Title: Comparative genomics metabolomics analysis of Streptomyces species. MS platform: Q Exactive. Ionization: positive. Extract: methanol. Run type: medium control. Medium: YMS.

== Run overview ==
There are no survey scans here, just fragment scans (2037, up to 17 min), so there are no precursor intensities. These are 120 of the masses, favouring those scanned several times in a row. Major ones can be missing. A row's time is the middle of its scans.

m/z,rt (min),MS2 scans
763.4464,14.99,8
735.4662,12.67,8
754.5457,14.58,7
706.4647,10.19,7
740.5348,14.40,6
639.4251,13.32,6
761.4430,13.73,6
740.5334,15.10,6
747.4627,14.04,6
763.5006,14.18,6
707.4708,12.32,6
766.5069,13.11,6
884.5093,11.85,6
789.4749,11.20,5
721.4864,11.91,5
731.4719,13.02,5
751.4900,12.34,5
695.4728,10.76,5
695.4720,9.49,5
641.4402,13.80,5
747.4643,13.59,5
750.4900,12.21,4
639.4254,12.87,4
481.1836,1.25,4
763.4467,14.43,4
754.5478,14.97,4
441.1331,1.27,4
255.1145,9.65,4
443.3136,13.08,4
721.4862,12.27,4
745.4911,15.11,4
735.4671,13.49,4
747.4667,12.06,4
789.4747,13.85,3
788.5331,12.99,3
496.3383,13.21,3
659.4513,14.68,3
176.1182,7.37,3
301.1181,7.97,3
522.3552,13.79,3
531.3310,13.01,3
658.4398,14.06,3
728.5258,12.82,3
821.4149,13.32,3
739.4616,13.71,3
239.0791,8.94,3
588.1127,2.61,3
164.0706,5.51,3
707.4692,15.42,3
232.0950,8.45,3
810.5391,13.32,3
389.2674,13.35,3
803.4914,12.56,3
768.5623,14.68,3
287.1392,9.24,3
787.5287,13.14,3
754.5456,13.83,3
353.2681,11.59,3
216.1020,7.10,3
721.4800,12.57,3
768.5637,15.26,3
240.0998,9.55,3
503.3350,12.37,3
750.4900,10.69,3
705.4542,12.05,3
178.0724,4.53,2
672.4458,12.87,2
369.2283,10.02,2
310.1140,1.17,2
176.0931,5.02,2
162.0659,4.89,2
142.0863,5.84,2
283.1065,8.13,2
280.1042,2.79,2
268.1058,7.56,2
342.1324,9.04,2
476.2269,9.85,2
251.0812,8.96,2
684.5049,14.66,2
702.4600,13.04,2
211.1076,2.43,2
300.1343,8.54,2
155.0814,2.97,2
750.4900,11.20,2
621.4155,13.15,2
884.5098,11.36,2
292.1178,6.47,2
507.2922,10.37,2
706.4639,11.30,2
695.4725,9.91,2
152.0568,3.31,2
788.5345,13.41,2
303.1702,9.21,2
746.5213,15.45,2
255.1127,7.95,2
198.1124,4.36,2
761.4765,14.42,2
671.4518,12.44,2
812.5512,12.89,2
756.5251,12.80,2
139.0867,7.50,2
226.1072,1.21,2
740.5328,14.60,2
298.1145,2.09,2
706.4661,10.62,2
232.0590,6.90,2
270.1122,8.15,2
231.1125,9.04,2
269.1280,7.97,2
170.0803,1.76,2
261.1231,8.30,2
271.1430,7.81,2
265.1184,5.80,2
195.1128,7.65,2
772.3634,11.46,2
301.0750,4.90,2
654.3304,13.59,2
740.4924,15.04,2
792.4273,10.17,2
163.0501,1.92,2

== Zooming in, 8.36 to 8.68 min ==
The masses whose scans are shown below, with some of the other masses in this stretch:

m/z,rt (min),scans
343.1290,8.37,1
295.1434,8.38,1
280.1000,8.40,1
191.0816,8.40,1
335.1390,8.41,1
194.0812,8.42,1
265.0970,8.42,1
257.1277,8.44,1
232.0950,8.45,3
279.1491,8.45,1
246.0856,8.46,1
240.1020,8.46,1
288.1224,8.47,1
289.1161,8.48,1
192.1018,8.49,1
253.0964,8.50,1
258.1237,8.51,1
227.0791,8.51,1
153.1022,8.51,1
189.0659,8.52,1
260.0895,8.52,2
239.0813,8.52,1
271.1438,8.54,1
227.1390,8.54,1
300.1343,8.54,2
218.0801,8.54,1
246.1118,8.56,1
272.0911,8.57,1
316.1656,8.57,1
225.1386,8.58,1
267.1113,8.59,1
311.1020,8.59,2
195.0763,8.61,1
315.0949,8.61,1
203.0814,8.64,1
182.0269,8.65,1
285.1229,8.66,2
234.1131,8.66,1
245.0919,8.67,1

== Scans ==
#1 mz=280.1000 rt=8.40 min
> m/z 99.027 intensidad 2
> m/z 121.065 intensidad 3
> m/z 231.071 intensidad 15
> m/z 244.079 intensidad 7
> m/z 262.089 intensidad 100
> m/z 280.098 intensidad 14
Tentative composition C14H18NO3S+.
Peaks: 231.071: C13H13NOS+•; 244.079: C14H14NOS+ loss of 2 H2O; 262.089: C14H16NO2S+ loss of H2O; 280.098: precursor

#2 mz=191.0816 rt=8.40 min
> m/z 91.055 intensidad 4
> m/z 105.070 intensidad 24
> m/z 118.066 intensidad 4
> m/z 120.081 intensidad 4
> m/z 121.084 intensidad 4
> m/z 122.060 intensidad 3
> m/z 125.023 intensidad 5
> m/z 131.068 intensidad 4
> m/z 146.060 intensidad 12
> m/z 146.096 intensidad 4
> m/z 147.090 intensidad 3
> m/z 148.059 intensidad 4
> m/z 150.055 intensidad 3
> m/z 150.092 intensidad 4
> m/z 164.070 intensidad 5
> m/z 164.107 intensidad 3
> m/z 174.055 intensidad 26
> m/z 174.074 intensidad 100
Likely formula C10H10N2O2 ([M+H]+, ion C10H11N2O2+). Some main peaks are unassigned, so the spectrum may be mixed.

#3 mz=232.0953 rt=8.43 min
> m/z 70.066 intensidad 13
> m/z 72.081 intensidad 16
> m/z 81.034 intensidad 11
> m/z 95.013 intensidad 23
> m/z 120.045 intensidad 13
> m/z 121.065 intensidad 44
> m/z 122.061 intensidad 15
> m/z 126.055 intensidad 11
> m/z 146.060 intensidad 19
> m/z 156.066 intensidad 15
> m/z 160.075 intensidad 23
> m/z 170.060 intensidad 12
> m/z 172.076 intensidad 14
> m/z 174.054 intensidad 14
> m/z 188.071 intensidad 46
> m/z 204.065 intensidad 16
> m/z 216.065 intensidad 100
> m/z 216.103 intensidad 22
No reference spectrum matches. No formula scored well. Precursor loses C2H4 to 204.065, C2H4O2 to 172.076. Fragments with one fitting formula: 160.075 C10H10NO+, 156.066 C7H10NO3+, 146.060 C9H8NO+, 126.055 C6H8NO2+, 122.061 C7H8NO+, 121.065 C8H9O+, 95.013 C5H3O2+, 81.034 C5H5O+.

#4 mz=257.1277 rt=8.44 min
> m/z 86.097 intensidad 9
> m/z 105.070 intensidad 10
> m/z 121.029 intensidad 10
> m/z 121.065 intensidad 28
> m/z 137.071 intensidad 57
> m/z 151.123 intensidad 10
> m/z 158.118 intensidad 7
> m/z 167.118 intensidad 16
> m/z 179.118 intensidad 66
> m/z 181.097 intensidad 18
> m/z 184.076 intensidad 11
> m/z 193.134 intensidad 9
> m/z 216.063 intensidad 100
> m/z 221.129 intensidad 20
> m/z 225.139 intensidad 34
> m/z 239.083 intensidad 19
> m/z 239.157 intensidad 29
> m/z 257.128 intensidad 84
Tentative composition C15H17N2O2+. A better scan would help confirm this.

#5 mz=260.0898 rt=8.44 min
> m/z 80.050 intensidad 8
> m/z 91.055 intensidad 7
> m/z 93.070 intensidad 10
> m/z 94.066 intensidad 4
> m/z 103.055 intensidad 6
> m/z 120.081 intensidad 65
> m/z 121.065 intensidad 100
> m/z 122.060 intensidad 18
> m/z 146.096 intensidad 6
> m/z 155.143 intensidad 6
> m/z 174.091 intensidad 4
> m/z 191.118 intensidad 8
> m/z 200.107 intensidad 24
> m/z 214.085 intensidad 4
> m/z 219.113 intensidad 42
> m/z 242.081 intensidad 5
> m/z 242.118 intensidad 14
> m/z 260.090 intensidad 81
Tentative composition C12H15NNaO4+. This ion alone may not settle the call.
Peaks: 80.050: C5H6N+ loss of C7H9NaO4; 91.055: C7H7+ loss of C5H8NNaO4; 93.070: C7H9+ loss of C5H6NNaO4; 94.066: C6H8N+ loss of C6H7NaO4; 103.055: C8H7+ loss of C4H8NNaO4; 120.081: C8H10N+ loss of C4H5NaO4; 121.065: C8H9O+ loss of C4H6NNaO3; 122.060: C7H8NO+ loss of C5H7NaO3; 146.096: C10H12N+ loss of C2H3NaO4; 174.091: C11H12NO+ loss of CH3NaO3; 214.085: C11H13NNaO2+ loss of CH2O2; 260.090: precursor

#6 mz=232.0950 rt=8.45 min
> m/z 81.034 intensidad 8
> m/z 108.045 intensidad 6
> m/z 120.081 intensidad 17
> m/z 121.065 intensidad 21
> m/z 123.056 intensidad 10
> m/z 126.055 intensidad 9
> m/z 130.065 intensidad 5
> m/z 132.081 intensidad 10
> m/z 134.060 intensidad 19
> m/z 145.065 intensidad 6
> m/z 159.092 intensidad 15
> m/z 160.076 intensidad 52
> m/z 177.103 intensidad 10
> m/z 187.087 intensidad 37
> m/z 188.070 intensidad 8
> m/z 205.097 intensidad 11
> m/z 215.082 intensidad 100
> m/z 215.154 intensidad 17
Tentative composition C11H15NNaO3+. This ion alone may not settle the call. Some main peaks are unassigned, so the spectrum may be mixed.

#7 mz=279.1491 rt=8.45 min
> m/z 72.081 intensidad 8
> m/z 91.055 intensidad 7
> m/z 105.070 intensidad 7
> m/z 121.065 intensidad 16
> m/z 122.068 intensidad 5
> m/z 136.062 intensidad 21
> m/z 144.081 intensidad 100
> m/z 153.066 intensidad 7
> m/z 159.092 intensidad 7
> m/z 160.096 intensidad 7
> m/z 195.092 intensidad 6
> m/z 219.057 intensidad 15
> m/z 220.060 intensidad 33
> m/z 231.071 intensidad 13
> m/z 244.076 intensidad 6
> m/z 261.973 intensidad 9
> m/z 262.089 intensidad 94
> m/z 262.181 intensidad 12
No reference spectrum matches. No formula scored well. Fragments with one fitting formula: 159.092 C10H11N2+, 144.081 C10H10N+, 121.065 C8H9O+, 105.070 C8H9+, 91.055 C7H7+.

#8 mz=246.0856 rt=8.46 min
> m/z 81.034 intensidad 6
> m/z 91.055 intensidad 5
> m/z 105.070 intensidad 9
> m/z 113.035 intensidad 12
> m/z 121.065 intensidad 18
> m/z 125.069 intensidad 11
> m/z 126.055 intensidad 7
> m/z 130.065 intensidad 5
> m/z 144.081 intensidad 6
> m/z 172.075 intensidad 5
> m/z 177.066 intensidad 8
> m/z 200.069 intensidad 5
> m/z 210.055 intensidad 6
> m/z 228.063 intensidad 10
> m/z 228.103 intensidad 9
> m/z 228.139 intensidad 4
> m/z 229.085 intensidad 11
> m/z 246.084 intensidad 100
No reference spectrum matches. No formula scored well. Fragments with one fitting formula: 144.081 C10H10N+, 130.065 C9H8N+, 126.055 C6H8NO2+, 121.065 C8H9O+, 113.035 C4H5N2O2+, 91.055 C7H7+, 81.034 C5H5O+. Commonly read as 130.065 (indole methylene), 91.055 (benzyl or tropylium), though other structures fit.

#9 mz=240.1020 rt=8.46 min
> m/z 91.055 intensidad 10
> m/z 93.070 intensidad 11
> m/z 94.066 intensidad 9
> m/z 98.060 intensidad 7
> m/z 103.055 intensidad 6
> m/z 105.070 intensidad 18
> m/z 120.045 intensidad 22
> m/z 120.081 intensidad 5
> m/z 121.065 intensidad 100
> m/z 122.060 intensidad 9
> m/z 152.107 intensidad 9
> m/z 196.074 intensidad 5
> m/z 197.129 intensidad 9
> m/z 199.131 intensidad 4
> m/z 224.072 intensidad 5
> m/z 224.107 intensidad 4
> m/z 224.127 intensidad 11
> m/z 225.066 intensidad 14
Tentative composition C15H14NO2+.
Peaks: 91.055: C7H7+ loss of C8H7NO2; 93.070: C7H9+ loss of C8H5NO2; 94.066: C6H8N+ loss of C9H6O2; 98.060: C5H8NO+ loss of C10H6O; 103.055: C8H7+ loss of C7H7NO2; 105.070: C8H9+ loss of C7H5NO2; 120.045: C7H6NO+ loss of C8H8O; 120.081: C8H10N+ loss of C7H4O2; 121.065: C8H9O+ loss of C7H5NO; 122.060: C7H8NO+ loss of C8H6O; 224.072: C14H10NO2+ loss of CH4

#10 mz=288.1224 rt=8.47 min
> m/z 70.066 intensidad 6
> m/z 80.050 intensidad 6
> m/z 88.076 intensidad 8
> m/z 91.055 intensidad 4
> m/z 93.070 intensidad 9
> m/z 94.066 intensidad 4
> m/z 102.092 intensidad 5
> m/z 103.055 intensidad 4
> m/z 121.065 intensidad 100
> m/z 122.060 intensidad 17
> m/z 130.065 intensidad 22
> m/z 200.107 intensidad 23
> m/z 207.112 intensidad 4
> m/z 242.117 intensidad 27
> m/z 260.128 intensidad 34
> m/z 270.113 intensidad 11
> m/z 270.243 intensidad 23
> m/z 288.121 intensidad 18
Likely formula C16H17NO4 ([M+H]+, ion C16H18NO4+).
Peaks: 70.066: C4H8N+; 80.050: C5H6N+; 88.076: C4H10NO+; 93.070: C7H9+ loss of C9H9NO4; 94.066: C6H8N+ loss of C10H10O4; 102.092: C5H12NO+ loss of C11H6O3; 103.055: C8H7+ loss of C8H11NO4; 121.065: C8H9O+ loss of C8H9NO3; 122.060: C7H8NO+ loss of C9H10O3; 130.065: C9H8N+ loss of C7H10O4; 200.107: C13H14NO+ loss of C3H4O3; 242.117: C15H16NO2+ loss of CH2O2; 260.128: C15H18NO3+ loss of CO; 270.113: C16H16NO3+ loss of H2O; 288.121: precursor

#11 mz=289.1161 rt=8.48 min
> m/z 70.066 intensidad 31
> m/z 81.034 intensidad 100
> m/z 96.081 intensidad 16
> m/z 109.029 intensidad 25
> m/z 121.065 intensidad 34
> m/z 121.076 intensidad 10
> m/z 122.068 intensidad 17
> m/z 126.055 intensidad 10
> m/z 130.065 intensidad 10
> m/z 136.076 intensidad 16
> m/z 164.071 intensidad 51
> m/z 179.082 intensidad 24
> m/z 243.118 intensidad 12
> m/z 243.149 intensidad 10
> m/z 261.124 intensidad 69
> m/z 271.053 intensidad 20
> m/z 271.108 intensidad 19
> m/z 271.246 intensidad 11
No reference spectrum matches. No formula scored well. Fragments with one fitting formula: 136.076 C8H10NO+, 130.065 C9H8N+, 126.055 C6H8NO2+, 121.076 C7H9N2+, 121.065 C8H9O+, 109.029 C6H5O2+, 96.081 C6H10N+, 81.034 C5H5O+. Commonly read as 136.076 (tyrosine immonium), though other structures fit.

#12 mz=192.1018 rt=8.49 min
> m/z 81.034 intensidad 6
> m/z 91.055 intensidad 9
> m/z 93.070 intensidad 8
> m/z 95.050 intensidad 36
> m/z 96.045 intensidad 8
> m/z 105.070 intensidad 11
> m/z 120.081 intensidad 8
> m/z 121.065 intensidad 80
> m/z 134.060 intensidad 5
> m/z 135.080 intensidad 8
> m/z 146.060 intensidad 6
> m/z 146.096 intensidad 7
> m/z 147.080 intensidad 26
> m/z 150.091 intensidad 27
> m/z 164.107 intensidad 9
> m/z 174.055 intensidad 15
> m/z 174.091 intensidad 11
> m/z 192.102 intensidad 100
The ion is C11H14NO2+.
Peaks: 81.034: C5H5O+ loss of C6H9NO; 91.055: C7H7+ loss of C4H7NO2; 93.070: C7H9+ loss of C4H5NO2; 95.050: C6H7O+ loss of C5H7NO; 96.045: C5H6NO+ loss of C6H8O; 105.070: C8H9+ loss of C3H5NO2; 120.081: C8H10N+ loss of C3H4O2; 121.065: C8H9O+ loss of C3H5NO; 134.060: C8H8NO+ loss of C3H6O; 135.080: C9H11O+ loss of C2H3NO; 146.060: C9H8NO+ loss of C2H6O; 146.096: C10H12N+ loss of CH2O2; 147.080: C10H11O+ loss of CH3NO; 150.091: C9H12NO+ loss of C2H2O; 164.107: C10H14NO+ loss of CO; 174.091: C11H12NO+ loss of H2O; 192.102: precursor

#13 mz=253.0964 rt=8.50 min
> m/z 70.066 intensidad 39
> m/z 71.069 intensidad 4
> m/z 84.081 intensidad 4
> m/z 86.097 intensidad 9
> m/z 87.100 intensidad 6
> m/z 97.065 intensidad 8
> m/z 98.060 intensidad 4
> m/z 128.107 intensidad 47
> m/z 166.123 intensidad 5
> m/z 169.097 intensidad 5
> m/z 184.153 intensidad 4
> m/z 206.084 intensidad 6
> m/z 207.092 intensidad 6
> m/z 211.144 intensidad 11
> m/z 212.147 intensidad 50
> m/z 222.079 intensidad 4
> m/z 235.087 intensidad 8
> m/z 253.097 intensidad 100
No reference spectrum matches. No formula scored well. Precursor loses H2O to 235.087, CH2O2 to 207.092. Fragments with one fitting formula: 128.107 C7H14NO+, 98.060 C5H8NO+, 97.065 C6H9O+, 86.097 C5H12N+, 84.081 C5H10N+, 70.066 C4H8N+. Commonly read as 86.097 (leucine or isoleucine immonium), 70.066 (proline immonium), though other structures fit.

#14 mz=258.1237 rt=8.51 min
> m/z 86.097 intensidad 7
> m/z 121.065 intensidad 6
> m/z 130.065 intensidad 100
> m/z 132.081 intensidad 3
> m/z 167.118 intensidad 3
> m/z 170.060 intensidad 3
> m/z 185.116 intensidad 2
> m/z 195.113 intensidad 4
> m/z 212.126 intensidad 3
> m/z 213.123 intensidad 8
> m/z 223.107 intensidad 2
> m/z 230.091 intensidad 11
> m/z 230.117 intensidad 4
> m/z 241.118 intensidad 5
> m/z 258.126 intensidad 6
Likely formula C14H15N3O2 ([M+H]+, ion C14H16N3O2+).
Structure candidates for C14H15N3O2 [M+H]+, most likely first: Indolemycin, CN=C1N=C(O)C(C(C)c2c[nH]c3ccccc23)O1 0.24; not listed 0.76
Peaks: 121.065: C8H9O+ loss of C6H7N3O; 130.065: C9H8N+ loss of C5H8N2O2; 258.126: precursor

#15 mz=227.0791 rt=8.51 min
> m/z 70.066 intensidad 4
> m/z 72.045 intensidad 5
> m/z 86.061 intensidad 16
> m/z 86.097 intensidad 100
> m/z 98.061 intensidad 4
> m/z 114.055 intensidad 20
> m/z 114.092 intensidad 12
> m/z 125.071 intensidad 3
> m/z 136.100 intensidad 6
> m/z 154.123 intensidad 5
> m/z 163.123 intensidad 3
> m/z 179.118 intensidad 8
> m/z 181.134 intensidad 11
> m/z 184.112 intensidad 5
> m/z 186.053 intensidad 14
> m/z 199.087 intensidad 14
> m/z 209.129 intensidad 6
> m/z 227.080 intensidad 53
Tentative composition C11H12N2NaO2+. The call may need more than this one scan.

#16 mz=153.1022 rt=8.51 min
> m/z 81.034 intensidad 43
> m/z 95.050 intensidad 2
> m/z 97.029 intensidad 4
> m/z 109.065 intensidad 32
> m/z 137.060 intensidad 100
Tentative composition C8H13N2O+. Some main peaks are unassigned, so the spectrum may be mixed.

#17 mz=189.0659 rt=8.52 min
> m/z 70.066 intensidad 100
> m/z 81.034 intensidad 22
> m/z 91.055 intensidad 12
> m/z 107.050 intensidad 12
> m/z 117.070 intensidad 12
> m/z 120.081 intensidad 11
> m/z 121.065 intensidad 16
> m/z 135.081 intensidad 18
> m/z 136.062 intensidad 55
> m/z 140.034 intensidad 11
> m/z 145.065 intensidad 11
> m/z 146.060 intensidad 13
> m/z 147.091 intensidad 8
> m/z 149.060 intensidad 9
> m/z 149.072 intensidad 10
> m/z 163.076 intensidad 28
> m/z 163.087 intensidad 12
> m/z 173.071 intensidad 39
Tentative composition C10H9N2O2+.

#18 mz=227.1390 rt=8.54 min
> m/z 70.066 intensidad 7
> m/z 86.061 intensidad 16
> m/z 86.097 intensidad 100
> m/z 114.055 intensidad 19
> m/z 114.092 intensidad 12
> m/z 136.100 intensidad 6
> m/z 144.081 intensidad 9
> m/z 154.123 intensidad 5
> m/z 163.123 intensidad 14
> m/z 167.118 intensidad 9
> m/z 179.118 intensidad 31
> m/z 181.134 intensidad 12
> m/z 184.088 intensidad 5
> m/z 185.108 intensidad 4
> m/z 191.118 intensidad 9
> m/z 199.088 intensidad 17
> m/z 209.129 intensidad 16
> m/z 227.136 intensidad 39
Likely formula C11H18N2O3 ([M+H]+, ion C11H19N2O3+).
Structure candidates for C11H18N2O3 [M+H]+, most likely first: CC(C)CC1NC(=O)C2C(O)CCN2C1=O 0.07; cyclo(L-Leu-L-4-Hyp), CC(C)CC1NC(=O)C2CC(O)CN2C1=O 0.06; CC(C)CC1N=C(O)C2CCC(O)N2C1=O 0.04; not listed 0.83
Peaks: 70.066: C4H8N+ loss of C7H11NO3; 86.061: C4H8NO+ loss of C7H11NO2; 86.097: C5H12N+ loss of C6H7NO3; 114.055: C5H8NO2+ loss of C6H11NO; 114.092: C6H12NO+ loss of C5H7NO2; 144.081: C10H10N+; 154.123: C9H16NO+ loss of C2H3NO2; 163.123: C10H15N2+ loss of CH2O2 + H2O; 167.118: C9H15N2O+ loss of C2H4O2; 179.118: C10H15N2O+ loss of CH4O2; 181.134: C10H17N2O+ loss of CH2O2; 191.118: C11H15N2O+ loss of 2 H2O; 209.129: C11H17N2O2+ loss of H2O

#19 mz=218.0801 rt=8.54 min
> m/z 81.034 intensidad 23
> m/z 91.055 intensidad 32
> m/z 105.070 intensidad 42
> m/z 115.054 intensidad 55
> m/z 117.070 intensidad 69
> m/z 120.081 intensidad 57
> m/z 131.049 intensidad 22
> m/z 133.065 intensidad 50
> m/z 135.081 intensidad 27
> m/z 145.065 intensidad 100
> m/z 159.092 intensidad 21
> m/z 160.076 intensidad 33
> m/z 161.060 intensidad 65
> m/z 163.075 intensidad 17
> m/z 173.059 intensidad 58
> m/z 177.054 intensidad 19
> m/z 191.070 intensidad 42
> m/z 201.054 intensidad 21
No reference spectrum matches. No formula scored well. Precursor loses NH3 to 201.054, HCN to 191.070, CH3NO to 173.059. Fragments with one fitting formula: 135.081 C9H11O+, 120.081 C8H10N+, 117.070 C9H9+, 115.054 C9H7+, 105.070 C8H9+, 91.055 C7H7+, 81.034 C5H5O+. Commonly read as 120.081 (phenylalanine immonium), 91.055 (benzyl or tropylium), though other structures fit.

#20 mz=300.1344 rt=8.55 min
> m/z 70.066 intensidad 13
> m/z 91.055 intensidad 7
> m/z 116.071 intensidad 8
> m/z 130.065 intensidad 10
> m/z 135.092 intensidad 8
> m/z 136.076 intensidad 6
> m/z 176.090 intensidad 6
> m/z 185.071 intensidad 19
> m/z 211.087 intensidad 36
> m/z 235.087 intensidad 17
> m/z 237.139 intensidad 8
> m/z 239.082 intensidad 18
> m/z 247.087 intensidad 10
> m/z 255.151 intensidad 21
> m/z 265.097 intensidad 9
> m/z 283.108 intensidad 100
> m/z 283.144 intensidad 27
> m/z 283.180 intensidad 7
Formula C16H17N3O3 ([M+H]+), rings plus double bonds: 10. No structure assigned.
Peaks: 70.066: C4H8N+; 91.055: C7H7+; 116.071: C5H10NO2+ loss of C11H8N2O; 130.065: C9H8N+ loss of C7H10N2O3; 135.092: C8H11N2+ loss of C8H7NO3; 136.076: C8H10NO+ loss of C8H8N2O2; 185.071: C11H9N2O+ loss of C5H9NO2; 211.087: C13H11N2O+ loss of C3H7NO2; 235.087: C15H11N2O+; 239.082: C14H11N2O2+ loss of C2H7NO; 247.087: C16H11N2O+ loss of 2 H2O + NH3; 265.097: C16H13N2O2+ loss of H2O + NH3; 283.108: C16H15N2O3+ loss of NH3

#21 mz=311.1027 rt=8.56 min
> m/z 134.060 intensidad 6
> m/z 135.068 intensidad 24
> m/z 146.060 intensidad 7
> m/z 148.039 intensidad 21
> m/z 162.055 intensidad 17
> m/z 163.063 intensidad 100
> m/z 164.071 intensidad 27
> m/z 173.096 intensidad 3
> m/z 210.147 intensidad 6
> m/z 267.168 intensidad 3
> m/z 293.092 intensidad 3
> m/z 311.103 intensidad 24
Tentative composition C17H15N2O4+.
Peaks: 134.060: C8H8NO+ loss of C9H7NO3; 135.068: C8H9NO+•; 146.060: C9H8NO+ loss of C8H7NO3; 148.039: C8H6NO2+ loss of C9H9NO2; 162.055: C9H8NO2+ loss of C8H7NO2; 163.063: C9H9NO2+•; 164.071: C9H10NO2+ loss of C8H5NO2; 311.103: precursor

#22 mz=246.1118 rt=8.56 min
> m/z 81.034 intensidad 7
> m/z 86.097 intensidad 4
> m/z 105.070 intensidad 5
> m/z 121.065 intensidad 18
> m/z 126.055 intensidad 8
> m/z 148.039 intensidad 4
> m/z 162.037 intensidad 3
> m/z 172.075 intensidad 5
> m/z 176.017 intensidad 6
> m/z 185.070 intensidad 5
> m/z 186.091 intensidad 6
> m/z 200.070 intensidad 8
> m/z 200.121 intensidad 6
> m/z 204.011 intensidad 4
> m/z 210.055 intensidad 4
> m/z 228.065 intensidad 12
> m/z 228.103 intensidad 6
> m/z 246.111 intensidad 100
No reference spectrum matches. No formula scored well. Precursor loses H2O to 228.103, C2H6O to 200.070, C2H4O2 to 186.091. Fragments with one fitting formula: 126.055 C6H8NO2+, 121.065 C8H9O+, 105.070 C8H9+, 86.097 C5H12N+, 81.034 C5H5O+. Commonly read as 86.097 (leucine or isoleucine immonium), though other structures fit.

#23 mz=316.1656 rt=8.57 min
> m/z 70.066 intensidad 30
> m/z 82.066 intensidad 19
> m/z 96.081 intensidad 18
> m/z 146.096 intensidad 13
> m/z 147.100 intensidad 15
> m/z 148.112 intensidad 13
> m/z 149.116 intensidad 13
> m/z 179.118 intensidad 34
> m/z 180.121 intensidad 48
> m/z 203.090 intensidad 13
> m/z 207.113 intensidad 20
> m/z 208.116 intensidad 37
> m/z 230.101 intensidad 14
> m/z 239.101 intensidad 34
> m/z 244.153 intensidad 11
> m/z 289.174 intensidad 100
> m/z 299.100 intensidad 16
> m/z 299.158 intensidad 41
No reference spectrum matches. No formula scored well. Fragments with one fitting formula: 148.112 C10H14N+, 146.096 C10H12N+, 96.081 C6H10N+, 82.066 C5H8N+.

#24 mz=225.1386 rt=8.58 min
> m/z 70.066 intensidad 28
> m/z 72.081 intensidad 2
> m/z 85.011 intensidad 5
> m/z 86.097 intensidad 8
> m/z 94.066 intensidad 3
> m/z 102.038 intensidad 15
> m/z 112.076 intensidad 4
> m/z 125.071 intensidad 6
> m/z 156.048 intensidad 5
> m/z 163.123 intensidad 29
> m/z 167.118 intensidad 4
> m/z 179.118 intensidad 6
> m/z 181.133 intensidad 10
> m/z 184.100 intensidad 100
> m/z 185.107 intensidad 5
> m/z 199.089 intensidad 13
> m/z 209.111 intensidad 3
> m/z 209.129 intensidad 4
Likely formula C15H16N2 ([M+H]+, ion C15H17N2+).
Peaks: 70.066: C4H8N+ loss of C11H9N; 86.097: C5H12N+ loss of C10H5N; 184.100: C12H12N2+•; 185.107: C12H13N2+ loss of C3H4

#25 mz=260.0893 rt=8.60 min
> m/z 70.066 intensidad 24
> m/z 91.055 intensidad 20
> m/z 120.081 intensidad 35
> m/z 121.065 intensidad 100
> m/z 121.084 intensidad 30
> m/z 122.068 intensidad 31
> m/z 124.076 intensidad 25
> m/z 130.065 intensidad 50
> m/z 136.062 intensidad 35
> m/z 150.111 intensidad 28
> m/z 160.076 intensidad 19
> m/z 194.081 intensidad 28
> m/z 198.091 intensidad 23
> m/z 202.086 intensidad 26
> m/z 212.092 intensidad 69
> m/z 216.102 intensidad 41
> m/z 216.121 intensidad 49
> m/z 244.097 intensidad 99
Tentative composition C12H15NNaO4+.
Peaks: 70.066: C4H8N+ loss of C8H7NaO4; 91.055: C7H7+ loss of C5H8NNaO4; 120.081: C8H10N+ loss of C4H5NaO4; 121.065: C8H9O+ loss of C4H6NNaO3; 124.076: C7H10NO+ loss of C5H5NaO3; 130.065: C9H8N+ loss of C3H7NaO4; 160.076: C10H10NO+ loss of C2H5NaO3; 194.081: C10H12NO3+ loss of C2H3NaO; 202.086: C12H12NO2+; 212.092: C10H14NO4+ loss of C2HNa

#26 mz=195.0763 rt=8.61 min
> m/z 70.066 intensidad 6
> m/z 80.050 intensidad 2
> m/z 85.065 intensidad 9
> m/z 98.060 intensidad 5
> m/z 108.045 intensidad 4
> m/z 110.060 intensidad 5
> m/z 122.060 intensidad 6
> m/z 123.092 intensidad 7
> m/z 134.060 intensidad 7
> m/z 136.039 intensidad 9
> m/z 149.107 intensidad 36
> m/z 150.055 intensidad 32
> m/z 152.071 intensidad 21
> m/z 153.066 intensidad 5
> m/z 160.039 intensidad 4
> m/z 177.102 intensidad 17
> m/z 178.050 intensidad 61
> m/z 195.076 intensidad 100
The ion is C9H11N2O3+.
Peaks: 70.066: C4H8N+ loss of C5H3NO3; 80.050: C5H6N+ loss of C4H5NO3; 85.065: C5H9O+ loss of C4H2N2O2; 98.060: C5H8NO+ loss of C4H3NO2; 108.045: C6H6NO+ loss of C3H5NO2; 110.060: C6H8NO+ loss of C3H3NO2; 122.060: C7H8NO+ loss of C2H3NO2; 123.092: C7H11N2+ loss of C2O3; 134.060: C8H8NO+ loss of CH3NO2; 136.039: C7H6NO2+ loss of C2H5NO; 150.055: C8H8NO2+ loss of CH3NO; 152.071: C8H10NO2+ loss of HNCO; 153.066: C7H9N2O2+ loss of C2H2O; 160.039: C9H6NO2+ loss of H2O + NH3; 178.050: C9H8NO3+ loss of NH3; 195.076: precursor

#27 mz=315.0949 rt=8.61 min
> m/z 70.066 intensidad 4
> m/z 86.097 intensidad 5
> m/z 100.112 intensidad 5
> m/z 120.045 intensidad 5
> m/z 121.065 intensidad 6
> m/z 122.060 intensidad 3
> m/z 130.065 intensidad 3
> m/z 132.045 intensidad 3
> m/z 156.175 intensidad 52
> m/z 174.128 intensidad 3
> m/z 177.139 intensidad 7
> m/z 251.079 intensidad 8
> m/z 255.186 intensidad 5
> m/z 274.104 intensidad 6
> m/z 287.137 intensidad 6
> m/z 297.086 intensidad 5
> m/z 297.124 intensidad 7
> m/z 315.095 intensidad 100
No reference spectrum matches. No formula scored well. Precursor loses H2O to 297.086, CH2O2 + H2O to 251.079. Fragments with one fitting formula: 130.065 C9H8N+, 122.060 C7H8NO+, 121.065 C8H9O+, 100.112 C6H14N+, 86.097 C5H12N+.

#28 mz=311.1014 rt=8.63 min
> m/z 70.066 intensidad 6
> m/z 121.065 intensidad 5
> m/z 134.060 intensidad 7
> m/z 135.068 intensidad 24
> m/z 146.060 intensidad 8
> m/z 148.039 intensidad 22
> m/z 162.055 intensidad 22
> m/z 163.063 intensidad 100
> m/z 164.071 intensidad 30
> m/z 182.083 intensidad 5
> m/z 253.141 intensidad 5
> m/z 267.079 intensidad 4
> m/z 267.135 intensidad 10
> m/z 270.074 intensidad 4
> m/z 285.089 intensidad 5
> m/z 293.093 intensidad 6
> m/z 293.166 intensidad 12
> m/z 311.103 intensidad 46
Tentative composition C17H15N2O4+.
Peaks: 70.066: C4H8N+; 121.065: C8H9O+ loss of C9H6N2O3; 134.060: C8H8NO+ loss of C9H7NO3; 135.068: C8H9NO+•; 146.060: C9H8NO+ loss of C8H7NO3; 148.039: C8H6NO2+ loss of C9H9NO2; 162.055: C9H8NO2+ loss of C8H7NO2; 163.063: C9H9NO2+•; 164.071: C9H10NO2+ loss of C8H5NO2; 293.093: C17H13N2O3+ loss of H2O; 311.103: precursor

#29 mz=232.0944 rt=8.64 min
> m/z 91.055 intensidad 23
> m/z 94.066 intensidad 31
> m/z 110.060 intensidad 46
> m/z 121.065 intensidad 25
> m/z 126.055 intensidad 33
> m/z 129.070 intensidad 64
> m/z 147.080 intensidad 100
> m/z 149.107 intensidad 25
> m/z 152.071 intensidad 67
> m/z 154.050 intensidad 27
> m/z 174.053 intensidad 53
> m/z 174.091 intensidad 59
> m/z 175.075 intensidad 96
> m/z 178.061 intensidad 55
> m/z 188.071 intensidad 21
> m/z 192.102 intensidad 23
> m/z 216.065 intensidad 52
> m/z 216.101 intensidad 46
Tentative composition C11H15NNaO3+.
Peaks: 91.055: C7H7+ loss of C4H8NNaO3; 94.066: C6H8N+ loss of C5H7NaO3; 110.060: C6H8NO+ loss of C5H7NaO2; 121.065: C8H9O+ loss of C3H6NNaO2; 126.055: C6H8NO2+ loss of C5H7NaO; 129.070: C10H9+; 147.080: C10H11O+ loss of CH4NNaO2; 152.071: C8H10NO2+ loss of C3H5NaO; 154.050: C7H8NO3+ loss of C4H7Na; 174.053: C8H9NNaO2+ loss of C3H6O; 174.091: C11H12NO+; 175.075: C11H11O2+; 192.102: C11H14NO2+ loss of HNaO

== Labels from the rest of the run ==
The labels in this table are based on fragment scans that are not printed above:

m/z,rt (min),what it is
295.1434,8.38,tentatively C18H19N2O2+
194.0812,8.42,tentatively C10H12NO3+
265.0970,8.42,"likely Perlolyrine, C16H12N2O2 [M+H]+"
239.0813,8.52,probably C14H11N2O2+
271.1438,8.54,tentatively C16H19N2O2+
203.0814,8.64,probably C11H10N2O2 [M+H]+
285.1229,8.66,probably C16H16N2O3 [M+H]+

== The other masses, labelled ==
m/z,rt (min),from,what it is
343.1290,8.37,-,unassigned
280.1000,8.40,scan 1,tentatively C14H18NO3S+
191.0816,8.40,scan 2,probably C10H10N2O2 [M+H]+ (the spectrum may be mixed)
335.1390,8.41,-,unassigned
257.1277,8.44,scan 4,tentatively C15H17N2O2+
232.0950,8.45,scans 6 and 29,tentatively C11H15NNaO3+ (the spectrum may be mixed)
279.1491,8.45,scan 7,unassigned
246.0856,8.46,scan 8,unassigned
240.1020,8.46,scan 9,tentatively C15H14NO2+
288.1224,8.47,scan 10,probably C16H17NO4 [M+H]+
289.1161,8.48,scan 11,unassigned
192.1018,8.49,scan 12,C11H14NO2+
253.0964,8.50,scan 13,unassigned
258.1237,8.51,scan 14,probably C14H15N3O2 [M+H]+
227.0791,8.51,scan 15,tentatively C11H12N2NaO2+
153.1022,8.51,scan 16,tentatively C8H13N2O+ (the spectrum may be mixed)
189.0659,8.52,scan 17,tentatively C10H9N2O2+
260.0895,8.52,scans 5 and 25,tentatively C12H15NNaO4+
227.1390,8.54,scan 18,probably C11H18N2O3 [M+H]+
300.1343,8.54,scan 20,probably C16H17N3O3 [M+H]+
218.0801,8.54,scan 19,unassigned
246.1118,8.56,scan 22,unassigned
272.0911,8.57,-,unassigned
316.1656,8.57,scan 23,unassigned
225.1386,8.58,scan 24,probably C15H16N2 [M+H]+
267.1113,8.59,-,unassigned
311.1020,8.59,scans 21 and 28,tentatively C17H15N2O4+
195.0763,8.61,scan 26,C9H11N2O3+
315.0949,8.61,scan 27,unassigned
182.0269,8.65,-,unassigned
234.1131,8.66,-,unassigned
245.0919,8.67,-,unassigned